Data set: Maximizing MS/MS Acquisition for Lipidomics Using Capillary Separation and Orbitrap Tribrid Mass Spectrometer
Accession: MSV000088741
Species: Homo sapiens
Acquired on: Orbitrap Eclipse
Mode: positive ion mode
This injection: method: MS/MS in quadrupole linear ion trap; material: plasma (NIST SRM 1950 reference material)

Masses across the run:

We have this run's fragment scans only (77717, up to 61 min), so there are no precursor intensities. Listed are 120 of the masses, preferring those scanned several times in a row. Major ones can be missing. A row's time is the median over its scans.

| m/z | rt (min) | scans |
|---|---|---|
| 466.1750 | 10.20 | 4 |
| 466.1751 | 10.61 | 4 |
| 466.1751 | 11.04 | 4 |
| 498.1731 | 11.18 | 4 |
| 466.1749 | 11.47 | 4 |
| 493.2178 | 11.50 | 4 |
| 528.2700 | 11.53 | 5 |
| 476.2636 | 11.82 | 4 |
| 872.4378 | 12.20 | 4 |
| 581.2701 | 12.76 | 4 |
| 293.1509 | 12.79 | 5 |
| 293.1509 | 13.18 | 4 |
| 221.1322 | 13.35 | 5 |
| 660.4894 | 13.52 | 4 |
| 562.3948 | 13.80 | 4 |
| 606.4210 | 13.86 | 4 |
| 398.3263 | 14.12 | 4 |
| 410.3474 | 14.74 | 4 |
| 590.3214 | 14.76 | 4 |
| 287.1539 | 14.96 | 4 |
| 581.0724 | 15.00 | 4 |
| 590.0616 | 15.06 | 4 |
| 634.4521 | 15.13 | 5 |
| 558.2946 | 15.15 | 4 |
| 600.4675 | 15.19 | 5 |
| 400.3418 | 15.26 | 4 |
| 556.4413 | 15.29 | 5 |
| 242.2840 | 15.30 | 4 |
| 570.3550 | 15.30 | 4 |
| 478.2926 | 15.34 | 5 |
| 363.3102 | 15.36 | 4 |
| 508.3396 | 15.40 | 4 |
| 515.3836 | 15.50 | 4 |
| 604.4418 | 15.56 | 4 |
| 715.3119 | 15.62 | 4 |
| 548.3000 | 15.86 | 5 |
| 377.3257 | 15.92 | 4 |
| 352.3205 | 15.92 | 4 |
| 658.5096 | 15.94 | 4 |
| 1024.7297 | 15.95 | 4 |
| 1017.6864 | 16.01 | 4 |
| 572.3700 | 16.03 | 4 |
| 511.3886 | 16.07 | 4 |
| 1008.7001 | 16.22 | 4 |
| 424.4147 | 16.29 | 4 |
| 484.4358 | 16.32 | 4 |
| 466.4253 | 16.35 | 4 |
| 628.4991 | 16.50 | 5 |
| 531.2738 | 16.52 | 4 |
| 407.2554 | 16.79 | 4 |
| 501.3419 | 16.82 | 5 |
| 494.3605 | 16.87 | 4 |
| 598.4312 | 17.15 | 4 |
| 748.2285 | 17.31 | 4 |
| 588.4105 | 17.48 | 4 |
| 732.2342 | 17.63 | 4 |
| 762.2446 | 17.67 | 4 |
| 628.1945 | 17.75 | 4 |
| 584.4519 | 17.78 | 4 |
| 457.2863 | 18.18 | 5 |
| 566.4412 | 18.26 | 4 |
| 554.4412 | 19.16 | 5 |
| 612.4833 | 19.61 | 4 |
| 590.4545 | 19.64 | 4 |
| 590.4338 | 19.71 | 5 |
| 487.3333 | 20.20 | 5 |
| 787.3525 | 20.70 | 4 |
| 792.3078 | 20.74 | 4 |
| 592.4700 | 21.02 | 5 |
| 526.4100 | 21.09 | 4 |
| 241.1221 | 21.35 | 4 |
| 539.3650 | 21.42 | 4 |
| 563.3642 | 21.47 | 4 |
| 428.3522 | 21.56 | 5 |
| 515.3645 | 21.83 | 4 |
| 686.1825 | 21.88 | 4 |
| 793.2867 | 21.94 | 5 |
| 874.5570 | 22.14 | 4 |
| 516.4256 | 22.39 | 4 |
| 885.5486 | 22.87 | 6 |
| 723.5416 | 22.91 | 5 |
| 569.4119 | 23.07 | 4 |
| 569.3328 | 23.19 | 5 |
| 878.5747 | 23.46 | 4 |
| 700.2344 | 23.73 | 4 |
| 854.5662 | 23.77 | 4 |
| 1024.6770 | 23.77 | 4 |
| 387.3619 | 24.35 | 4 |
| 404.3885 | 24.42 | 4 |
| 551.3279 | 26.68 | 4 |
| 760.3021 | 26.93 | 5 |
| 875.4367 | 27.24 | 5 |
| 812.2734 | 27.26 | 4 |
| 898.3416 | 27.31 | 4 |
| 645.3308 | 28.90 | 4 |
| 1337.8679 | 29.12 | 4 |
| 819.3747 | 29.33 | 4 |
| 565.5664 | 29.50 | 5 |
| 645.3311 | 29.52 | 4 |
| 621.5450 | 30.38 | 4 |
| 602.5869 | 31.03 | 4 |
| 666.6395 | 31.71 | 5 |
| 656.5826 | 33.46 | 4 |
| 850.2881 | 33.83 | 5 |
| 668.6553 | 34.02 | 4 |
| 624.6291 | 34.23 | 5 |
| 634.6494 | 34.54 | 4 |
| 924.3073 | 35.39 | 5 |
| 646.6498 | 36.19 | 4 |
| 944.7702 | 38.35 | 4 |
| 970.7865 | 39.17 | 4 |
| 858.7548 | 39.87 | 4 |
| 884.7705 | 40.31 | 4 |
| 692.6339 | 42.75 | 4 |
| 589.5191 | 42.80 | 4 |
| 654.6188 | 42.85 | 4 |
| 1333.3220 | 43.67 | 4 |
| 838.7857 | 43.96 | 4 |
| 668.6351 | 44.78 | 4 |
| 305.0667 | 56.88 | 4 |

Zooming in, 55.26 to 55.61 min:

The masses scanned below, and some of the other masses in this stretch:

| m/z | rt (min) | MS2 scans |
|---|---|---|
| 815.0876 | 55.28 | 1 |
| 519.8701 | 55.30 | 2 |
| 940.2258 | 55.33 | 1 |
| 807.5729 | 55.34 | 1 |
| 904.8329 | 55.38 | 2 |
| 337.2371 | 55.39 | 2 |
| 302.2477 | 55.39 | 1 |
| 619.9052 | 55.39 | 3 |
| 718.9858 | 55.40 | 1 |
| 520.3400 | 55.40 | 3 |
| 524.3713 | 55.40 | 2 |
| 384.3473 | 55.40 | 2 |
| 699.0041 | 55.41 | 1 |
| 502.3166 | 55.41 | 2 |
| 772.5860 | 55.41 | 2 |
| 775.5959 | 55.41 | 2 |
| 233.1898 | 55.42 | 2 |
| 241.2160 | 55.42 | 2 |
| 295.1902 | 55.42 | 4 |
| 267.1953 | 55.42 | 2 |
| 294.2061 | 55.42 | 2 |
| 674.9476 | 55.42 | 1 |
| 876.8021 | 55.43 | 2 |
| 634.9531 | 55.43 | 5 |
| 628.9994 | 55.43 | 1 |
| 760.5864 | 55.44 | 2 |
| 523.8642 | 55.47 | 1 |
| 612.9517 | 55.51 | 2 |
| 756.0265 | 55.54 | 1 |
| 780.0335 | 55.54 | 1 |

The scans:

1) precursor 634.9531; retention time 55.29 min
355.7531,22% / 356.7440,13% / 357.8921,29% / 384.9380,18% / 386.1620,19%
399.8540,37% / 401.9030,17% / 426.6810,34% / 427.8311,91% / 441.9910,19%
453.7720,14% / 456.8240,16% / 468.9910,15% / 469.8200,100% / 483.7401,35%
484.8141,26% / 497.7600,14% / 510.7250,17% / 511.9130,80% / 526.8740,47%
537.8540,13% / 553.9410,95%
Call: Reads as inorganic or metal-containing ion. Confidence 0.65.

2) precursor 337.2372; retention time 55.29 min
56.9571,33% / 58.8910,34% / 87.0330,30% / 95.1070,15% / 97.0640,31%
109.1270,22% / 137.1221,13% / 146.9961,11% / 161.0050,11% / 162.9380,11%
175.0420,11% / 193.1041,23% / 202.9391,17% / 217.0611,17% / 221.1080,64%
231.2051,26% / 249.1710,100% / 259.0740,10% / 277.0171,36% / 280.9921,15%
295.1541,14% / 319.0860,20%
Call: Ion formula probably C20H33O4+. Some main peaks are unassigned, so the spectrum may be mixed.

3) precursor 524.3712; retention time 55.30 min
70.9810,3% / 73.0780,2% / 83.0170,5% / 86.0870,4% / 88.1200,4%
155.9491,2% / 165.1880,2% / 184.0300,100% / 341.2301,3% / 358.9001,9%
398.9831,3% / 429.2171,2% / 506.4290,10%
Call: Ion formula probably C26H55NO7P+.

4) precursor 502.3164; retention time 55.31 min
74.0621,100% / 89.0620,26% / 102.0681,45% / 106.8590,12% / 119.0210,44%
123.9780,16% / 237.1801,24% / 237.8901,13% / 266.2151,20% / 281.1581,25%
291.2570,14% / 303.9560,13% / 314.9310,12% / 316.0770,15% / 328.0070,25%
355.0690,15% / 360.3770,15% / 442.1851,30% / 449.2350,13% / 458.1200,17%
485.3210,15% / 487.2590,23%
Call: Ion formula probably C29H44NO6+.

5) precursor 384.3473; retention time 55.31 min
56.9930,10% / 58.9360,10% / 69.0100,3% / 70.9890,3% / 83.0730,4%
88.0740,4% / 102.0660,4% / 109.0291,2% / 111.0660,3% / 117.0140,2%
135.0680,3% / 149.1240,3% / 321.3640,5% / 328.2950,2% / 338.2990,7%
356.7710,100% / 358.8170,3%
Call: Ion formula probably C23H46NO3+. Some main peaks are unassigned, so the spectrum may be mixed.

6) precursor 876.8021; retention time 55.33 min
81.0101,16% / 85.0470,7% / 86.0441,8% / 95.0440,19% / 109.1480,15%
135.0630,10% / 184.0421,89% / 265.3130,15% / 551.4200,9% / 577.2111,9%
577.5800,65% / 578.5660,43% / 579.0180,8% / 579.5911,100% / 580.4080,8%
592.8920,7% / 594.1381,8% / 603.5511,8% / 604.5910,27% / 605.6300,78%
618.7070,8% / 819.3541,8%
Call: Ion formula probably C55H106NO6+.

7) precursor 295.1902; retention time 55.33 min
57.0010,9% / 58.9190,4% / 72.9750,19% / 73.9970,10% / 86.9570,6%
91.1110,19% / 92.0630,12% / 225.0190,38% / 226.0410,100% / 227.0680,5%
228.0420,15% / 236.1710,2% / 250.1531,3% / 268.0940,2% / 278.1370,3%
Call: Reads as siloxane background ion. This scan alone may not settle the call. Confidence 0.93.

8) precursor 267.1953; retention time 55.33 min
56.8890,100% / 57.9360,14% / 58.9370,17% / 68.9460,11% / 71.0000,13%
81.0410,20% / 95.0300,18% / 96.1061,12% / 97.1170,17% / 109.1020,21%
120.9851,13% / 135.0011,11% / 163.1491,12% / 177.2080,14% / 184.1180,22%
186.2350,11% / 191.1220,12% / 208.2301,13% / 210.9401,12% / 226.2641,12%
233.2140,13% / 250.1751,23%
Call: Ion formula probably C16H27O3+. Some main peaks are unassigned, so the spectrum may be mixed.

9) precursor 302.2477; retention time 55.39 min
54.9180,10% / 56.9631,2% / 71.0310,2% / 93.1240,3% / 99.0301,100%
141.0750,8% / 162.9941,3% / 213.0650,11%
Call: Ion formula probably C20H32NO+. Some main peaks are unassigned, so the spectrum may be mixed.

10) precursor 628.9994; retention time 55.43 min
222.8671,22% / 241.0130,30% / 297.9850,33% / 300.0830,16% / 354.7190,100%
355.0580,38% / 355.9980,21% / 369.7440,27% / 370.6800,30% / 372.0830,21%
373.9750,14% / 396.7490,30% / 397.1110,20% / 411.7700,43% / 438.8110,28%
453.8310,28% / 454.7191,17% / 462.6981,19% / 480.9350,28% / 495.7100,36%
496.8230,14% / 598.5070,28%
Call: Reads as inorganic or metal-containing ion. Confidence 0.65.

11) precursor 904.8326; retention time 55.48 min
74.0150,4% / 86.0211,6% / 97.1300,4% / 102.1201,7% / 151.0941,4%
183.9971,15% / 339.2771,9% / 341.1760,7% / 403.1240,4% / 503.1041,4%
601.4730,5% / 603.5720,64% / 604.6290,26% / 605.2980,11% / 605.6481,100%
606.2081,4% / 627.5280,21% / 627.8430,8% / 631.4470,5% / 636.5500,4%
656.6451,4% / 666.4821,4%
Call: Ion formula probably C57H110NO6+.

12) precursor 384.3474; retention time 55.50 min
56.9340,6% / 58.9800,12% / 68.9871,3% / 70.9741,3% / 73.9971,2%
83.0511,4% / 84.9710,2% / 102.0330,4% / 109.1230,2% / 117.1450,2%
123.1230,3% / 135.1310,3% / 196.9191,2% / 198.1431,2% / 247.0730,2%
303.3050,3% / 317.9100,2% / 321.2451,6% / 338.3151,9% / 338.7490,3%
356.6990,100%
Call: Ion formula probably C23H46NO3+. Some main peaks are unassigned, so the spectrum may be mixed.

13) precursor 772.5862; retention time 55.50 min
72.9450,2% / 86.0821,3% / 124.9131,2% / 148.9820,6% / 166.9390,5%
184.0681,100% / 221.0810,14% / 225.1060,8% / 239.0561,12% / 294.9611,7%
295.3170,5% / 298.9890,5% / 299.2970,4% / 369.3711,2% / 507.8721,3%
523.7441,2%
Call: Ion formula probably C43H83NO8P+. Some main peaks are unassigned, so the spectrum may be mixed.

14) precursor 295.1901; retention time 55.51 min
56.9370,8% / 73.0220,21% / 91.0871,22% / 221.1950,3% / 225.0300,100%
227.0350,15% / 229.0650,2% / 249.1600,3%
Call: Reads as siloxane background ion. This scan alone may not settle the call. Confidence 0.93.

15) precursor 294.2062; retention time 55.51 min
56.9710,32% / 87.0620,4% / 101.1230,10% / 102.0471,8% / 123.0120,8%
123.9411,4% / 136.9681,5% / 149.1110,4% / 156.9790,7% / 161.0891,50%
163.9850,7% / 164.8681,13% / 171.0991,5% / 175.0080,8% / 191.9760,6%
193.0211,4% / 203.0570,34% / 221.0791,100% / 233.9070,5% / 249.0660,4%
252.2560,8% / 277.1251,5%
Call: Ion formula probably C17H28NO3+. Some main peaks are unassigned, so the spectrum may be mixed.

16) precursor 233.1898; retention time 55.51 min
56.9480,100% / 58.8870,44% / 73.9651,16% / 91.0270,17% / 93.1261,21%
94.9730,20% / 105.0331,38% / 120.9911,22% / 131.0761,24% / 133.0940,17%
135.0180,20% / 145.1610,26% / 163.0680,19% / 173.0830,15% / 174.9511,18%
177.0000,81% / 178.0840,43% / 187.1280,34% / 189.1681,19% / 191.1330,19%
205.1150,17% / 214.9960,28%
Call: No confident formula. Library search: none.

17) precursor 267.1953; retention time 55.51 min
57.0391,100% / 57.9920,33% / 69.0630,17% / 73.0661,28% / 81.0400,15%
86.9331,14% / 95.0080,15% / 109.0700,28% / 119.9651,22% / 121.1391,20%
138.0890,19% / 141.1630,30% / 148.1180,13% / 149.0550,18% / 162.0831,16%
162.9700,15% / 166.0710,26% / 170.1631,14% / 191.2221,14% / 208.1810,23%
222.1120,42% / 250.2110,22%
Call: No confident formula. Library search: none.

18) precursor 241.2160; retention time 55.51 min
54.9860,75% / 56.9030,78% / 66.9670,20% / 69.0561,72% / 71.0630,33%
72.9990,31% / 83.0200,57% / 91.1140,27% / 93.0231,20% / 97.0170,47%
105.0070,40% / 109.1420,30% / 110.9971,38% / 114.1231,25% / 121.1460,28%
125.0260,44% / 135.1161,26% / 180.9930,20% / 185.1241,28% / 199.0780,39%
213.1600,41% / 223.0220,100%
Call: No confident formula. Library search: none.

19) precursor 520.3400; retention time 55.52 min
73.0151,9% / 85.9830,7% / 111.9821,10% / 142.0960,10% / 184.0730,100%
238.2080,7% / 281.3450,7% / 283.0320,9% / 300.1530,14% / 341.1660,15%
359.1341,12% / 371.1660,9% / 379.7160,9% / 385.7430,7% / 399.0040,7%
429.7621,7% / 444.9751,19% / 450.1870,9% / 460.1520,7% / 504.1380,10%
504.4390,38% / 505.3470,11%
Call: Tentatively the lipid LPC 18:2 (C26H50NO7P, [M+H]+). Some main peaks are unassigned, so the spectrum may be mixed.

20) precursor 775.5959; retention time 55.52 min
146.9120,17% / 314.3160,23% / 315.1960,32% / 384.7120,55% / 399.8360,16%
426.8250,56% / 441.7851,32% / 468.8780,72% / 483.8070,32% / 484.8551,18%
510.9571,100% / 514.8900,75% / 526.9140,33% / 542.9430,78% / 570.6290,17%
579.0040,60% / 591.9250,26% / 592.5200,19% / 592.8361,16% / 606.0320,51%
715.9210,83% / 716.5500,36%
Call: Ion formula probably C42H84N2O8P+. Some main peaks are unassigned, so the spectrum may be mixed.

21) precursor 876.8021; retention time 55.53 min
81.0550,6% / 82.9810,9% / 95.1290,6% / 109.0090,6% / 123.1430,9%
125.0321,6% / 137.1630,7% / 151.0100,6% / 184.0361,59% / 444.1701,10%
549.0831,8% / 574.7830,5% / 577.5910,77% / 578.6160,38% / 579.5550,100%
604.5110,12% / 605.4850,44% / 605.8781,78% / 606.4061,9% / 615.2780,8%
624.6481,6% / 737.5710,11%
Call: Ion formula probably C55H106NO6+. Confidence 0.84.
Assigned peaks:
184.0361 C8H8O5+•
577.5910 C39H77O2+

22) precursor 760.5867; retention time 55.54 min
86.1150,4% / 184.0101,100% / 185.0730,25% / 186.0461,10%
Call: Composition C42H83NO8P+; not identified further. This scan alone may not settle the call.

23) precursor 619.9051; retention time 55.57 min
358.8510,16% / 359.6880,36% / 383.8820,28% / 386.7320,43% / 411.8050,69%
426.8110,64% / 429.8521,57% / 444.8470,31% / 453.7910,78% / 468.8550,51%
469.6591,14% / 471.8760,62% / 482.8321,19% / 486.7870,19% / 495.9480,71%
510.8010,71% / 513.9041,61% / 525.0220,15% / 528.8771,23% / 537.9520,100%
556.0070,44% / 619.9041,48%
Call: Reads as inorganic or metal-containing ion. Confidence 0.65.

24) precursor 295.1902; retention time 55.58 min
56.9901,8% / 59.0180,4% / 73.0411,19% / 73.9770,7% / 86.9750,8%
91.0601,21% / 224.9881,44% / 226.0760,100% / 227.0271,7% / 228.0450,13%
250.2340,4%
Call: Reads as siloxane background ion. This scan alone may not settle the call. Confidence 0.93.

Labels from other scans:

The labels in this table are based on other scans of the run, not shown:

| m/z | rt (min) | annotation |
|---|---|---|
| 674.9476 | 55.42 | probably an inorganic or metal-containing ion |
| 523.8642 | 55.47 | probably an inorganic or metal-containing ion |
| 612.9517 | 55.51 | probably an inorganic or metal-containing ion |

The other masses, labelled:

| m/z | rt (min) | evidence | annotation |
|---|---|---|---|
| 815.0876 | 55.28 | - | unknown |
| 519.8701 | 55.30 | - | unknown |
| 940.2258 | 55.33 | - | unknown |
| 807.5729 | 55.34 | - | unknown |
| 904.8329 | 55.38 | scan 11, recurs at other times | tentatively C57H110NO6+ (perhaps background, or a peak's tail) |
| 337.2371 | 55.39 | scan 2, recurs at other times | tentatively C20H33O4+ (the spectrum may be mixed) (perhaps background, or a peak's tail) |
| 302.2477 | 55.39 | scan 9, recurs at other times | tentatively C20H32NO+ (the spectrum may be mixed) (perhaps background, or a peak's tail) |
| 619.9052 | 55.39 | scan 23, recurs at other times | probably an inorganic or metal-containing ion (perhaps background, or a peak's tail) |
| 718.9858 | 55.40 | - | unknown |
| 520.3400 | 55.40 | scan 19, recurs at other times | tentatively LPC 18:2, C26H50NO7P [M+H]+ (the spectrum may be mixed) (perhaps background, or a peak's tail) |
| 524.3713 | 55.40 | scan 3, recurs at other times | tentatively C26H55NO7P+ (perhaps background, or a peak's tail) |
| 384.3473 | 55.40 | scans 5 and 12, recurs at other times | tentatively C23H46NO3+ (the spectrum may be mixed) (perhaps background, or a peak's tail) |
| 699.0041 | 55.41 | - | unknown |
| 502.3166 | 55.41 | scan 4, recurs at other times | tentatively C29H44NO6+ (perhaps background, or a peak's tail) |
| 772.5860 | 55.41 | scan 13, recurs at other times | tentatively C43H83NO8P+ (the spectrum may be mixed) (perhaps background, or a peak's tail) |
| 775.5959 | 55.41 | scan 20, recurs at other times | tentatively C42H84N2O8P+ (the spectrum may be mixed) (perhaps background, or a peak's tail) |
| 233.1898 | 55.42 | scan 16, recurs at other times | unknown (perhaps background, or a peak's tail) |
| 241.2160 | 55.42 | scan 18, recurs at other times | unknown (perhaps background, or a peak's tail) |
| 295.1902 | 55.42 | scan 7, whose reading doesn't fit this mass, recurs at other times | unknown (perhaps background, or a peak's tail) |
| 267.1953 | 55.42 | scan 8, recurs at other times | tentatively C16H27O3+ (the spectrum may be mixed) (perhaps background, or a peak's tail) |
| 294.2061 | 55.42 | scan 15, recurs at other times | tentatively C17H28NO3+ (the spectrum may be mixed) (perhaps background, or a peak's tail) |
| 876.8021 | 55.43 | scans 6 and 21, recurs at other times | tentatively C55H106NO6+ (perhaps background, or a peak's tail) |
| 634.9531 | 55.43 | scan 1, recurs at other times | probably an inorganic or metal-containing ion (perhaps background, or a peak's tail) |
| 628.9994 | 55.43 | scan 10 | probably an inorganic or metal-containing ion |
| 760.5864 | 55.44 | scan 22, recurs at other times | probably C42H83NO8P+ (perhaps background, or a peak's tail) |
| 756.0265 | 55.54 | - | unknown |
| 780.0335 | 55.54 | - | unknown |